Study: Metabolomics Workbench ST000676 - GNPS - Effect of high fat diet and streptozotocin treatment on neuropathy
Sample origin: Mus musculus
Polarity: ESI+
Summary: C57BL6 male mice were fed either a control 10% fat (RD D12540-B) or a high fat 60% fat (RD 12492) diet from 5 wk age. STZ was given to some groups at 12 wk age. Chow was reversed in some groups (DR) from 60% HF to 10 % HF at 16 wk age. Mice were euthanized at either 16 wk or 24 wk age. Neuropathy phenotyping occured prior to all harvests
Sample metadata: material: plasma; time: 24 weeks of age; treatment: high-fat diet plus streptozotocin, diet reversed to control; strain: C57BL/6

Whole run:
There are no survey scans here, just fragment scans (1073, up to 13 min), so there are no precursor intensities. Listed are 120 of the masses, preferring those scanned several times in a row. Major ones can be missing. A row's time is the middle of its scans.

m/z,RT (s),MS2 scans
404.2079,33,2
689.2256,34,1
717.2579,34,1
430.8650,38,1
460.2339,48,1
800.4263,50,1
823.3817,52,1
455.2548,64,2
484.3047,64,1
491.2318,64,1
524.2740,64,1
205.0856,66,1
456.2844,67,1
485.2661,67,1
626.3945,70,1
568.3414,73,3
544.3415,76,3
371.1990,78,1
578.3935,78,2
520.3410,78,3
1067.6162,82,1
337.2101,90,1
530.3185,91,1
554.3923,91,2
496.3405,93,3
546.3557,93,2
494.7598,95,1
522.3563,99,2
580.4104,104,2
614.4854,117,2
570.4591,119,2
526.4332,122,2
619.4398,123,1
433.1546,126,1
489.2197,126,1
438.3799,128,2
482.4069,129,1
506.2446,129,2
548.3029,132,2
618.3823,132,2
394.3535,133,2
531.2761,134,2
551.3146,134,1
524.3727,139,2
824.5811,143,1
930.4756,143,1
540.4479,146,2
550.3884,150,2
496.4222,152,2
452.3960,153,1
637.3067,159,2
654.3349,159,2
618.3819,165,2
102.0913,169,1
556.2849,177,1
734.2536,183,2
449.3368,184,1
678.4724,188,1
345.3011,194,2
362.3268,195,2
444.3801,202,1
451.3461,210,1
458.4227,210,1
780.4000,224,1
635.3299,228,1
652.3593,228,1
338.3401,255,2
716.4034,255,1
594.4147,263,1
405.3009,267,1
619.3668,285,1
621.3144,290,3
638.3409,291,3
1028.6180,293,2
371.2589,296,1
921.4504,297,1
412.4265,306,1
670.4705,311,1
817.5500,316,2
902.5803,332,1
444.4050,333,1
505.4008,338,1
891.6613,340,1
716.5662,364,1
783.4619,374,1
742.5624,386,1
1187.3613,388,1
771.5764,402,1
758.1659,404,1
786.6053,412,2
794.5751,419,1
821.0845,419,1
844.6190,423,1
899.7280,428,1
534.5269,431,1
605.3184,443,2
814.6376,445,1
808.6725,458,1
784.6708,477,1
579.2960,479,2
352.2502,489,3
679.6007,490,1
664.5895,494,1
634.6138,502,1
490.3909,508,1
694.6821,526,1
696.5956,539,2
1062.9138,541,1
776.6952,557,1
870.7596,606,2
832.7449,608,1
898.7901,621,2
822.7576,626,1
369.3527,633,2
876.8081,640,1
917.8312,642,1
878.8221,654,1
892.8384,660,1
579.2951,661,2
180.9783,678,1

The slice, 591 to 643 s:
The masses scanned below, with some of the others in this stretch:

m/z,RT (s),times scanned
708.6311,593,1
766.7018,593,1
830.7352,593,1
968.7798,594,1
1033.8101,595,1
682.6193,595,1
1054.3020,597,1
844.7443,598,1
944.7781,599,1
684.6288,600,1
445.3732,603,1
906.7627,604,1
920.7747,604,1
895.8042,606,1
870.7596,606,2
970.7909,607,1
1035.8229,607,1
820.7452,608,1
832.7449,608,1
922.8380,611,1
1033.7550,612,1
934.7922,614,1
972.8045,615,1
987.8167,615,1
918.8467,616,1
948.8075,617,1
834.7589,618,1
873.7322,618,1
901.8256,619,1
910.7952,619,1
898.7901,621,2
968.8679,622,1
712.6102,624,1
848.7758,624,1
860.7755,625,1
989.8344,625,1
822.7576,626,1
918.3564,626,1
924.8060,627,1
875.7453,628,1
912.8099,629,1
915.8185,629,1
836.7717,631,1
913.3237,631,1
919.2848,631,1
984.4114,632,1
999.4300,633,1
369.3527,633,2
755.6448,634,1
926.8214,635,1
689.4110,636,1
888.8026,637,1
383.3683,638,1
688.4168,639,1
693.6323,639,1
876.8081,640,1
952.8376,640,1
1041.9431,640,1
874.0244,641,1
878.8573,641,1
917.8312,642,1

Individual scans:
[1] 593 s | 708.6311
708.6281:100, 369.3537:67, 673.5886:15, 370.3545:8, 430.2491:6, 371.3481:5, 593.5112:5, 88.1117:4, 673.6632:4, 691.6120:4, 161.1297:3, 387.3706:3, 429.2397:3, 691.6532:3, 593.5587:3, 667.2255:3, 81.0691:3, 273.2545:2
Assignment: C47H82NO3+; most likely C47H78O3 as [M+NH4]+. No structure assigned. Likely class: Steroids and steroid derivatives.
Peak assignments:
369.3537 C27H45+
371.3481 C23H47O3+
673.5886 C47H77O2+ (loss of H2O + NH3)
708.6281 C47H82NO3+ precursor

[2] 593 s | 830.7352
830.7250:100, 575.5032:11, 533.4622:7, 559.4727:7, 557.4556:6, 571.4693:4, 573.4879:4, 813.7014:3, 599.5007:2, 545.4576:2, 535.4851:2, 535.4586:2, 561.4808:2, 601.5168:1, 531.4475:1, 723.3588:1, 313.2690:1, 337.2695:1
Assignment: Tentative composition C52H96NO6+. This scan alone may not settle the call.
Peak assignments:
337.2695 C21H37O3+
545.4576 C35H61O4+
557.4556 C36H61O4+
559.4727 C36H63O4+
561.4808 C36H65O4+
571.4693 C37H63O4+
573.4879 C37H65O4+
575.5032 C37H67O4+
599.5007 C39H67O4+
601.5168 C39H69O4+
813.7014 C52H93O6+ (loss of NH3)
830.7250 C52H96NO6+ precursor

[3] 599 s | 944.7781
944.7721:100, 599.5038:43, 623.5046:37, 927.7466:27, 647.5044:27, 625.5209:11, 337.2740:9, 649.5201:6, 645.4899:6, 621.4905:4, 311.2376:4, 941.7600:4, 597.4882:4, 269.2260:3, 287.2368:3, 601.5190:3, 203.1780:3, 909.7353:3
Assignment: Lipid: TG 58:10 (C61H98O6, [M+NH4]+). Sum composition; the individual chains are not resolved.
Peak assignments:
203.1780 C15H23+
269.2260 C20H29+
287.2368 C20H31O+
311.2376 C22H31O+
337.2740 C21H37O3+
597.4882 C39H65O4+
599.5038 C39H67O4+
601.5190 C39H69O4+
621.4905 C41H65O4+
623.5046 C41H67O4+
625.5209 C41H69O4+
645.4899 C43H65O4+
647.5044 C43H67O4+
649.5201 C43H69O4+
909.7353 C61H97O5+ (loss of H2O + NH3)
927.7466 C61H99O6+ (loss of NH3)
944.7721 C61H102NO6+ precursor

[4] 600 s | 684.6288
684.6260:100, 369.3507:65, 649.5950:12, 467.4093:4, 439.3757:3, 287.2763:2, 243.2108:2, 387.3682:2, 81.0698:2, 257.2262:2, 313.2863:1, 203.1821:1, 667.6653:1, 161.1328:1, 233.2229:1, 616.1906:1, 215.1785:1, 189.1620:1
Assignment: C45H82NO3+; most likely C45H78O3 as [M+NH4]+. No structure assigned. Likely class: Steroids and steroid derivatives.
Peak assignments:
369.3507 C27H45+
649.5950 C45H77O2+ (loss of H2O + NH3)
684.6260 C45H82NO3+ precursor

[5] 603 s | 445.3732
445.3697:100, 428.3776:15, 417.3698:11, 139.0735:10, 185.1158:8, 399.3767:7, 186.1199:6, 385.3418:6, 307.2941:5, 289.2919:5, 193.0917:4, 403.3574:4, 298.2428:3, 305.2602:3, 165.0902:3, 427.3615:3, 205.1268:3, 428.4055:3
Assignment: Tentative composition C29H49O3+. This scan alone may not settle the call.

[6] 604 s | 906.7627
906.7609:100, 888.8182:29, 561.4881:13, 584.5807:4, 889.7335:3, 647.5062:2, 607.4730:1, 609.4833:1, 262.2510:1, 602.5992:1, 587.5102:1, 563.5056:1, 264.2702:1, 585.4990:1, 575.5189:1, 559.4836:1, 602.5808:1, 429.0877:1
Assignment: triacylglycerol; TG 55:8; C58H96O6; [M+NH4]+.
Peak assignments:
262.2510 C18H32N+
561.4881 C36H65O4+
584.5807 C40H74NO+
607.4730 C40H63O4+
609.4833 C40H65O4+
647.5062 C43H67O4+
889.7335 C58H97O6+ (loss of NH3)
906.7609 C58H100NO6+ precursor

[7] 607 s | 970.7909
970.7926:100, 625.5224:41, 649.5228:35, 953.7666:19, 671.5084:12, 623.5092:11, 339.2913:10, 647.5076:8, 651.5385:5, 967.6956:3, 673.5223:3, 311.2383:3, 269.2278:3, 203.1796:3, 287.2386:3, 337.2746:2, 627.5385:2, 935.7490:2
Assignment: Composition C63H104NO6+; not identified further. Likely class: Glycerolipids.
Peak assignments:
203.1796 C15H23+
269.2278 C20H29+
287.2386 C20H31O+
311.2383 C22H31O+
337.2746 C21H37O3+
625.5224 C41H69O4+
627.5385 C41H71O4+
649.5228 C43H69O4+
651.5385 C43H71O4+
673.5223 C45H69O4+
935.7490 C63H99O5+ (loss of H2O + NH3)
953.7666 C63H101O6+ (loss of NH3)
970.7926 C63H104NO6+ precursor

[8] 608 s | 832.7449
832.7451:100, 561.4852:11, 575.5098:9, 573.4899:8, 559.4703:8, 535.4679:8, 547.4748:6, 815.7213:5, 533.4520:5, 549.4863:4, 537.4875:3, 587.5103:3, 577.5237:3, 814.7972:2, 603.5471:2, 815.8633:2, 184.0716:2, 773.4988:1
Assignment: Composition C52H98NO6+; not identified further. Likely class: Glycerolipids.
Peak assignments:
533.4520 C34H61O4+
535.4679 C34H63O4+
537.4875 C34H65O4+
547.4748 C35H63O4+
549.4863 C35H65O4+
559.4703 C36H63O4+
561.4852 C36H65O4+
573.4899 C37H65O4+
832.7451 C52H98NO6+ precursor

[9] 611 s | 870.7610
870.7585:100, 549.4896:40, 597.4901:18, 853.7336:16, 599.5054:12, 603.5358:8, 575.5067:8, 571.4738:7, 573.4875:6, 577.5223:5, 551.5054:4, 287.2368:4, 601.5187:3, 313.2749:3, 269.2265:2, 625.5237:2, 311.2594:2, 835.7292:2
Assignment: Level 3: TG 52:5 | C55H96O6 | [M+NH4]+. Only the total of carbons and double bonds is known.
Peak assignments:
269.2265 C20H29+
287.2368 C20H31O+
313.2749 C19H37O3+
549.4896 C35H65O4+
551.5054 C35H67O4+
571.4738 C37H63O4+
573.4875 C37H65O4+
575.5067 C37H67O4+
577.5223 C37H69O4+
597.4901 C39H65O4+
599.5054 C39H67O4+
601.5187 C39H69O4+
603.5358 C39H71O4+
853.7336 C55H97O6+ (loss of NH3)
870.7585 C55H100NO6+ precursor

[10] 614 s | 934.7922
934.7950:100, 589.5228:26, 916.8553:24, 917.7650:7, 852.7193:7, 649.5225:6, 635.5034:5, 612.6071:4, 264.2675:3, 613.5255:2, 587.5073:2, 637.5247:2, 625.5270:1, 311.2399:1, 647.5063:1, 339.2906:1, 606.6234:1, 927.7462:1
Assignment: Precursor ion composition C60H104NO6+; no structure assigned.
Peak assignments:
264.2675 C18H34N+
587.5073 C38H67O4+
589.5228 C38H69O4+
612.6071 C42H78NO+
635.5034 C42H67O4+
647.5063 C43H67O4+
649.5225 C43H69O4+
852.7193 C58H94NO3+
917.7650 C60H101O6+ (loss of NH3)

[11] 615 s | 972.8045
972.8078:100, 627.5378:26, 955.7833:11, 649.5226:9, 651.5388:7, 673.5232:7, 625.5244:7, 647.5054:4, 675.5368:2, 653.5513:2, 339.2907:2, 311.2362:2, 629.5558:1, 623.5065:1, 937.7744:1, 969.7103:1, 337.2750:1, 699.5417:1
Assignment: Composition C63H106NO6+; not identified further. Likely class: Glycerolipids.
Peak assignments:
311.2362 C22H31O+
627.5378 C41H71O4+
647.5054 C43H67O4+
649.5226 C43H69O4+
651.5388 C43H71O4+
653.5513 C43H73O4+
675.5368 C45H71O4+
972.8078 C63H106NO6+ precursor

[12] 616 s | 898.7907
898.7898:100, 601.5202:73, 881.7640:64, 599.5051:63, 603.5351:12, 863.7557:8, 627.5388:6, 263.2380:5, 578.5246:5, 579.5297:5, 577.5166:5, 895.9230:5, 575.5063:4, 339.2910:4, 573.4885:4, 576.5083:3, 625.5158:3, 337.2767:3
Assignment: triacylglycerol; TG 54:5; C57H100O6; [M+NH4]+. Sum composition; the individual chains are not resolved.
Peak assignments:
263.2380 C18H31O+
573.4885 C37H65O4+
575.5063 C37H67O4+
577.5166 C37H69O4+
578.5246 C40H68NO+
579.5297 C37H71O4+
599.5051 C39H67O4+
601.5202 C39H69O4+
603.5351 C39H71O4+
625.5158 C41H69O4+
627.5388 C41H71O4+
881.7640 C57H101O6+ (loss of NH3)
898.7898 C57H104NO6+ precursor

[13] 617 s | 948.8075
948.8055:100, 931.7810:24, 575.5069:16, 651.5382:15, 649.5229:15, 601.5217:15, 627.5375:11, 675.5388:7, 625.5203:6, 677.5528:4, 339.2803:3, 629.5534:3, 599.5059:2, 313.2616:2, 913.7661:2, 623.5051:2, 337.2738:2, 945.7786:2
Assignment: [M+NH4]+ of TG 58:8, C61H102O6 (rule-based lipid annotation). Only the total of carbons and double bonds is known.
Peak assignments:
337.2738 C21H37O3+
575.5069 C37H67O4+
599.5059 C39H67O4+
601.5217 C39H69O4+
623.5051 C41H67O4+
625.5203 C41H69O4+
627.5375 C41H71O4+
629.5534 C41H73O4+
649.5229 C43H69O4+
651.5382 C43H71O4+
675.5388 C45H71O4+
677.5528 C45H73O4+
913.7661 C61H101O5+ (loss of H2O + NH3)
931.7810 C61H103O6+ (loss of NH3)
948.8055 C61H106NO6+ precursor

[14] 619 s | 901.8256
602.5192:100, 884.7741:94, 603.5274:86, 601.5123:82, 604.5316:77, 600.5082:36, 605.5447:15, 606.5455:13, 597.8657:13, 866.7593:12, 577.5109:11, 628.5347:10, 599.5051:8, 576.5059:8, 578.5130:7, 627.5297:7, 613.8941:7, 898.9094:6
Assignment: Tentative composition C58H109O6+. This ion alone may not settle the call.
Peak assignments:
601.5123 C39H69O4+
603.5274 C39H71O4+
605.5447 C39H73O4+

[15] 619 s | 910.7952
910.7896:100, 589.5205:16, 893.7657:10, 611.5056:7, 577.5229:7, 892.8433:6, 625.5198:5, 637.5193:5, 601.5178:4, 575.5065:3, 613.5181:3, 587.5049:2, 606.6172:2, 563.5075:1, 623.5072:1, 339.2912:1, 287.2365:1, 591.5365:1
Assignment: Lipid: TG 55:6 (C58H100O6, [M+NH4]+). Only the total of carbons and double bonds is known.
Peak assignments:
287.2365 C20H31O+
563.5075 C36H67O4+
575.5065 C37H67O4+
577.5229 C37H69O4+
587.5049 C38H67O4+
589.5205 C38H69O4+
591.5365 C38H71O4+
601.5178 C39H69O4+
606.6172 C40H80NO2+
611.5056 C40H67O4+
613.5181 C40H69O4+
623.5072 C41H67O4+
625.5198 C41H69O4+
637.5193 C42H69O4+
893.7657 C58H101O6+ (loss of NH3)
910.7896 C58H104NO6+ precursor

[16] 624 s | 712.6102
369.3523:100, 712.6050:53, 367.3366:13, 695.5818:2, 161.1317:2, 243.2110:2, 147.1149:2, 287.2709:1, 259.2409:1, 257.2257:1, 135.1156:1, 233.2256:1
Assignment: Candidate ion formulas, none certain: C42H82NO7+ 0.79. Assuming C42H82NO7+: assigned product ions: 369.3523 C27H45+, 367.3366 C27H43+. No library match.

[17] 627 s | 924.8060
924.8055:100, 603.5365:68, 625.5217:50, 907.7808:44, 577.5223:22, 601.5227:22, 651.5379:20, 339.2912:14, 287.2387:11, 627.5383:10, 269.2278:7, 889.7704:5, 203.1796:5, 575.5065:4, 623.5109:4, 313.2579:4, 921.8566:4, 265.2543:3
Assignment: Composition C59H106NO6+; not identified further. Likely class: Glycerolipids.
Peak assignments:
203.1796 C15H23+
265.2543 C18H33O+
269.2278 C20H29+
287.2387 C20H31O+
575.5065 C37H67O4+
577.5223 C37H69O4+
601.5227 C39H69O4+
603.5365 C39H71O4+
625.5217 C41H69O4+
627.5383 C41H71O4+
651.5379 C43H71O4+
889.7704 C59H101O5+ (loss of H2O + NH3)
907.7808 C59H103O6+ (loss of NH3)
924.8055 C59H106NO6+ precursor

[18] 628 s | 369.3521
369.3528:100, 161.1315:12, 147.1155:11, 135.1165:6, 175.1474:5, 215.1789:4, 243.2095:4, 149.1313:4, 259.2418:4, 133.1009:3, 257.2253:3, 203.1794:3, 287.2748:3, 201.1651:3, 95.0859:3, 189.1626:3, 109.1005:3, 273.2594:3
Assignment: Composition C27H45+; not identified further. Likely class: Steroids and steroid derivatives.
Peak assignments:
95.0859 C7H11+
109.1005 C8H13+
133.1009 C10H13+
135.1165 C10H15+
147.1155 C11H15+
149.1313 C11H17+
161.1315 C12H17+
175.1474 C13H19+ (loss of C14H26)
189.1626 C14H21+ (loss of C13H24)
201.1651 C15H21+ (loss of C12H24)
203.1794 C15H23+ (loss of C12H22)
215.1789 C16H23+ (loss of C11H22)
243.2095 C18H27+ (loss of C9H18)
257.2253 C19H29+ (loss of C8H16)
259.2418 C19H31+ (loss of C8H14)
273.2594 C20H33+ (loss of C7H12)
287.2748 C21H35+ (loss of C6H10)
369.3528 C27H45+ precursor

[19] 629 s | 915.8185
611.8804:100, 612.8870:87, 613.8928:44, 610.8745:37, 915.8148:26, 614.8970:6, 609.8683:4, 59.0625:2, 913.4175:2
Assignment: Tentative composition C57H107N2O6+. This ion alone may not settle the call. Some main peaks are unassigned, so the spectrum may be mixed.

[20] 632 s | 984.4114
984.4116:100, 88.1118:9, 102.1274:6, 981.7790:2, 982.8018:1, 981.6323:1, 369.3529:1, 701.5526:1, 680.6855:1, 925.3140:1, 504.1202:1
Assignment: Fragments with one fitting formula: 102.1274 C6H16N+, 88.1118 C5H14N+. No formula scored well. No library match.

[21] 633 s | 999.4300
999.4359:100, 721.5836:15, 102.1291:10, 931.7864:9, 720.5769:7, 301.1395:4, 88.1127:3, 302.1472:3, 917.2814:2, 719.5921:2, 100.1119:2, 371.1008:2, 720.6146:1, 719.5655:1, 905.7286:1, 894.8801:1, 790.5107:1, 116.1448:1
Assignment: Fragments with one fitting formula: 102.1291 C6H16N+, 100.1119 C6H14N+, 88.1127 C5H14N+. No formula scored well. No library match.

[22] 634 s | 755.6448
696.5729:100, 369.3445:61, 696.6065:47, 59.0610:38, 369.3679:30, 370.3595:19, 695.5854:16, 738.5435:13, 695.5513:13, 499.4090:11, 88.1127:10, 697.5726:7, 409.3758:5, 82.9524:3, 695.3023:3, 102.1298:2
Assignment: Fragments with one fitting formula: 88.1127 C5H14N+, 59.0610 C2H7N2+. No formula scored well. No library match.

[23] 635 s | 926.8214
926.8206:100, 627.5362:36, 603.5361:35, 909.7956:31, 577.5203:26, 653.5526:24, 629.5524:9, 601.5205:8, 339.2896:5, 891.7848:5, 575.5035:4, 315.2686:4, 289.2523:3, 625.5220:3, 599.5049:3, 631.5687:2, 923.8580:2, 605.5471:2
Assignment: triacylglycerol; TG 56:5; C59H104O6; [M+NH4]+.
Peak assignments:
289.2523 C20H33O+
315.2686 C22H35O+
339.2896 C21H39O3+
575.5035 C37H67O4+
577.5203 C37H69O4+
599.5049 C39H67O4+
601.5205 C39H69O4+
603.5361 C39H71O4+
605.5471 C39H73O4+
625.5220 C41H69O4+
627.5362 C41H71O4+
629.5524 C41H73O4+
631.5687 C41H75O4+
653.5526 C43H73O4+
891.7848 C59H103O5+ (loss of H2O + NH3)
909.7956 C59H105O6+ (loss of NH3)
926.8206 C59H108NO6+ precursor

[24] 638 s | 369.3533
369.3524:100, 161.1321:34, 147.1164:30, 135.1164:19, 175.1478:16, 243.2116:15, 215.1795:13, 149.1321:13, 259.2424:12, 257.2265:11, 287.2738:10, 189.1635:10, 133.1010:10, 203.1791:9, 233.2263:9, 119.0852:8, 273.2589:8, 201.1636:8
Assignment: Composition C27H45+; not identified further. Likely class: Steroids and steroid derivatives.
Peak assignments:
119.0852 C9H11+
133.1010 C10H13+
135.1164 C10H15+
147.1164 C11H15+
149.1321 C11H17+
161.1321 C12H17+
175.1478 C13H19+ (loss of C14H26)
189.1635 C14H21+ (loss of C13H24)
201.1636 C15H21+ (loss of C12H24)
203.1791 C15H23+ (loss of C12H22)
215.1795 C16H23+ (loss of C11H22)
233.2263 C17H29+ (loss of C10H16)
243.2116 C18H27+ (loss of C9H18)
257.2265 C19H29+ (loss of C8H16)
259.2424 C19H31+ (loss of C8H14)
273.2589 C20H33+ (loss of C7H12)
287.2738 C21H35+ (loss of C6H10)
369.3524 C27H45+ precursor

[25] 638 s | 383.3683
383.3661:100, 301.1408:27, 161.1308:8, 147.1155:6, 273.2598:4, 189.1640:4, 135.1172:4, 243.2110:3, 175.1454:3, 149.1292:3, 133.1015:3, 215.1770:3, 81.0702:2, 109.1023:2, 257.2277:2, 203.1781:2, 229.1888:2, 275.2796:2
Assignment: Tentative composition C28H47+. This scan alone may not settle the call.

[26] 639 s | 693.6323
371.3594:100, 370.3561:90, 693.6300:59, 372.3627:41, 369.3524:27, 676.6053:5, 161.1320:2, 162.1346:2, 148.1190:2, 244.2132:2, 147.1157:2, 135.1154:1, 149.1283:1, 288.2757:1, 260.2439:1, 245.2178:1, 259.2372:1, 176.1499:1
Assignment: Candidate ion formulas, none certain: C46H81N2O2+ 0.31. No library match.

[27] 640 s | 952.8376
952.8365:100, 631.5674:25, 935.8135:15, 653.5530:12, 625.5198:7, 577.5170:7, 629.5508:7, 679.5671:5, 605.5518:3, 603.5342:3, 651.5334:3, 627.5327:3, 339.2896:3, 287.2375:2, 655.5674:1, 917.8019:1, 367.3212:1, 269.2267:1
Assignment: Level 3: TG 58:6 | C61H106O6 | [M+NH4]+.
Peak assignments:
269.2267 C20H29+
287.2375 C20H31O+
339.2896 C21H39O3+
367.3212 C23H43O3+
577.5170 C37H69O4+
603.5342 C39H71O4+
605.5518 C39H73O4+
625.5198 C41H69O4+
627.5327 C41H71O4+
629.5508 C41H73O4+
631.5674 C41H75O4+
651.5334 C43H71O4+
653.5530 C43H73O4+
655.5674 C43H75O4+
679.5671 C45H75O4+
917.8019 C61H105O5+ (loss of H2O + NH3)
935.8135 C61H107O6+ (loss of NH3)
952.8365 C61H110NO6+ precursor

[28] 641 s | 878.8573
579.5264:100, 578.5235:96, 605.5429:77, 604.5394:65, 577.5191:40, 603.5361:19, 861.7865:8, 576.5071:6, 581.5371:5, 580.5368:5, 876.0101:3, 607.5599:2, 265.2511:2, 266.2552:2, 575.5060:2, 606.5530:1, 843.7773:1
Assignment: Tentative composition C56H112NO5+.

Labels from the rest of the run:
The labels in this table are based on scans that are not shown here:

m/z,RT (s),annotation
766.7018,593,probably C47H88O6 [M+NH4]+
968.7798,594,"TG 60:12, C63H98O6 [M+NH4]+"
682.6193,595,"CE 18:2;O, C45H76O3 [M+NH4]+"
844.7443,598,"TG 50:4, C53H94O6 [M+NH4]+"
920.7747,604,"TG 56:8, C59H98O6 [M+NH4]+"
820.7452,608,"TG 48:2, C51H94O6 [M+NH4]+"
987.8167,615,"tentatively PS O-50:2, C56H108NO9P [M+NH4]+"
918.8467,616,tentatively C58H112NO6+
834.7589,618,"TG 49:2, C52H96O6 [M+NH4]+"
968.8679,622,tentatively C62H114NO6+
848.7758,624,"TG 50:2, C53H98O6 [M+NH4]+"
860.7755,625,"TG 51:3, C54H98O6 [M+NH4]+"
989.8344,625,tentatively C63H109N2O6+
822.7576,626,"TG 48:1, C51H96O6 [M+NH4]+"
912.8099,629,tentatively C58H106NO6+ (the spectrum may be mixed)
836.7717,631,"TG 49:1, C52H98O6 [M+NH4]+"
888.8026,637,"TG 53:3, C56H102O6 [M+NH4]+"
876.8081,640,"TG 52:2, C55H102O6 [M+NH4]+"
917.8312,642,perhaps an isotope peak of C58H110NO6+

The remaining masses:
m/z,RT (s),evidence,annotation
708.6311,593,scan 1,probably C47H78O3 [M+NH4]+
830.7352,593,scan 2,tentatively C52H96NO6+
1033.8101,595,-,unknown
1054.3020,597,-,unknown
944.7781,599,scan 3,"TG 58:10, C61H98O6 [M+NH4]+"
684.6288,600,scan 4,probably C45H78O3 [M+NH4]+
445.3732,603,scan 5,tentatively C29H49O3+
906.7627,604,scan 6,"TG 55:8, C58H96O6 [M+NH4]+"
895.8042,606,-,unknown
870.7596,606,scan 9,"TG 52:5, C55H96O6 [M+NH4]+"
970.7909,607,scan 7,C63H104NO6+
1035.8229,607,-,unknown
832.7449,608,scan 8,C52H98NO6+
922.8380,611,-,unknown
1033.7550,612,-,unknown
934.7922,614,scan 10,C60H104NO6+
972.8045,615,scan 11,C63H106NO6+
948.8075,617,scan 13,"TG 58:8, C61H102O6 [M+NH4]+"
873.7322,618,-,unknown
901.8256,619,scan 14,tentatively C58H109O6+
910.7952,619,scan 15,"TG 55:6, C58H100O6 [M+NH4]+"
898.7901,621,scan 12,"TG 54:5, C57H100O6 [M+NH4]+"
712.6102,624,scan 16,unknown
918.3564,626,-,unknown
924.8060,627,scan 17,C59H106NO6+
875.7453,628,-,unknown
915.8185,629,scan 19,tentatively C57H107N2O6+ (the spectrum may be mixed)
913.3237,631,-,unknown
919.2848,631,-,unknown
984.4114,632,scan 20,unknown
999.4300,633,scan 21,unknown
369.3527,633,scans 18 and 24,C27H45+
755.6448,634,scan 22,unknown
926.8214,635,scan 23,"TG 56:5, C59H104O6 [M+NH4]+"
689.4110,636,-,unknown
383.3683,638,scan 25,tentatively C28H47+
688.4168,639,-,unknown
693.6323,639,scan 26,unknown
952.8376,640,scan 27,"TG 58:6, C61H106O6 [M+NH4]+"
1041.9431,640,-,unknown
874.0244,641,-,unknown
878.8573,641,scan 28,tentatively C56H112NO5+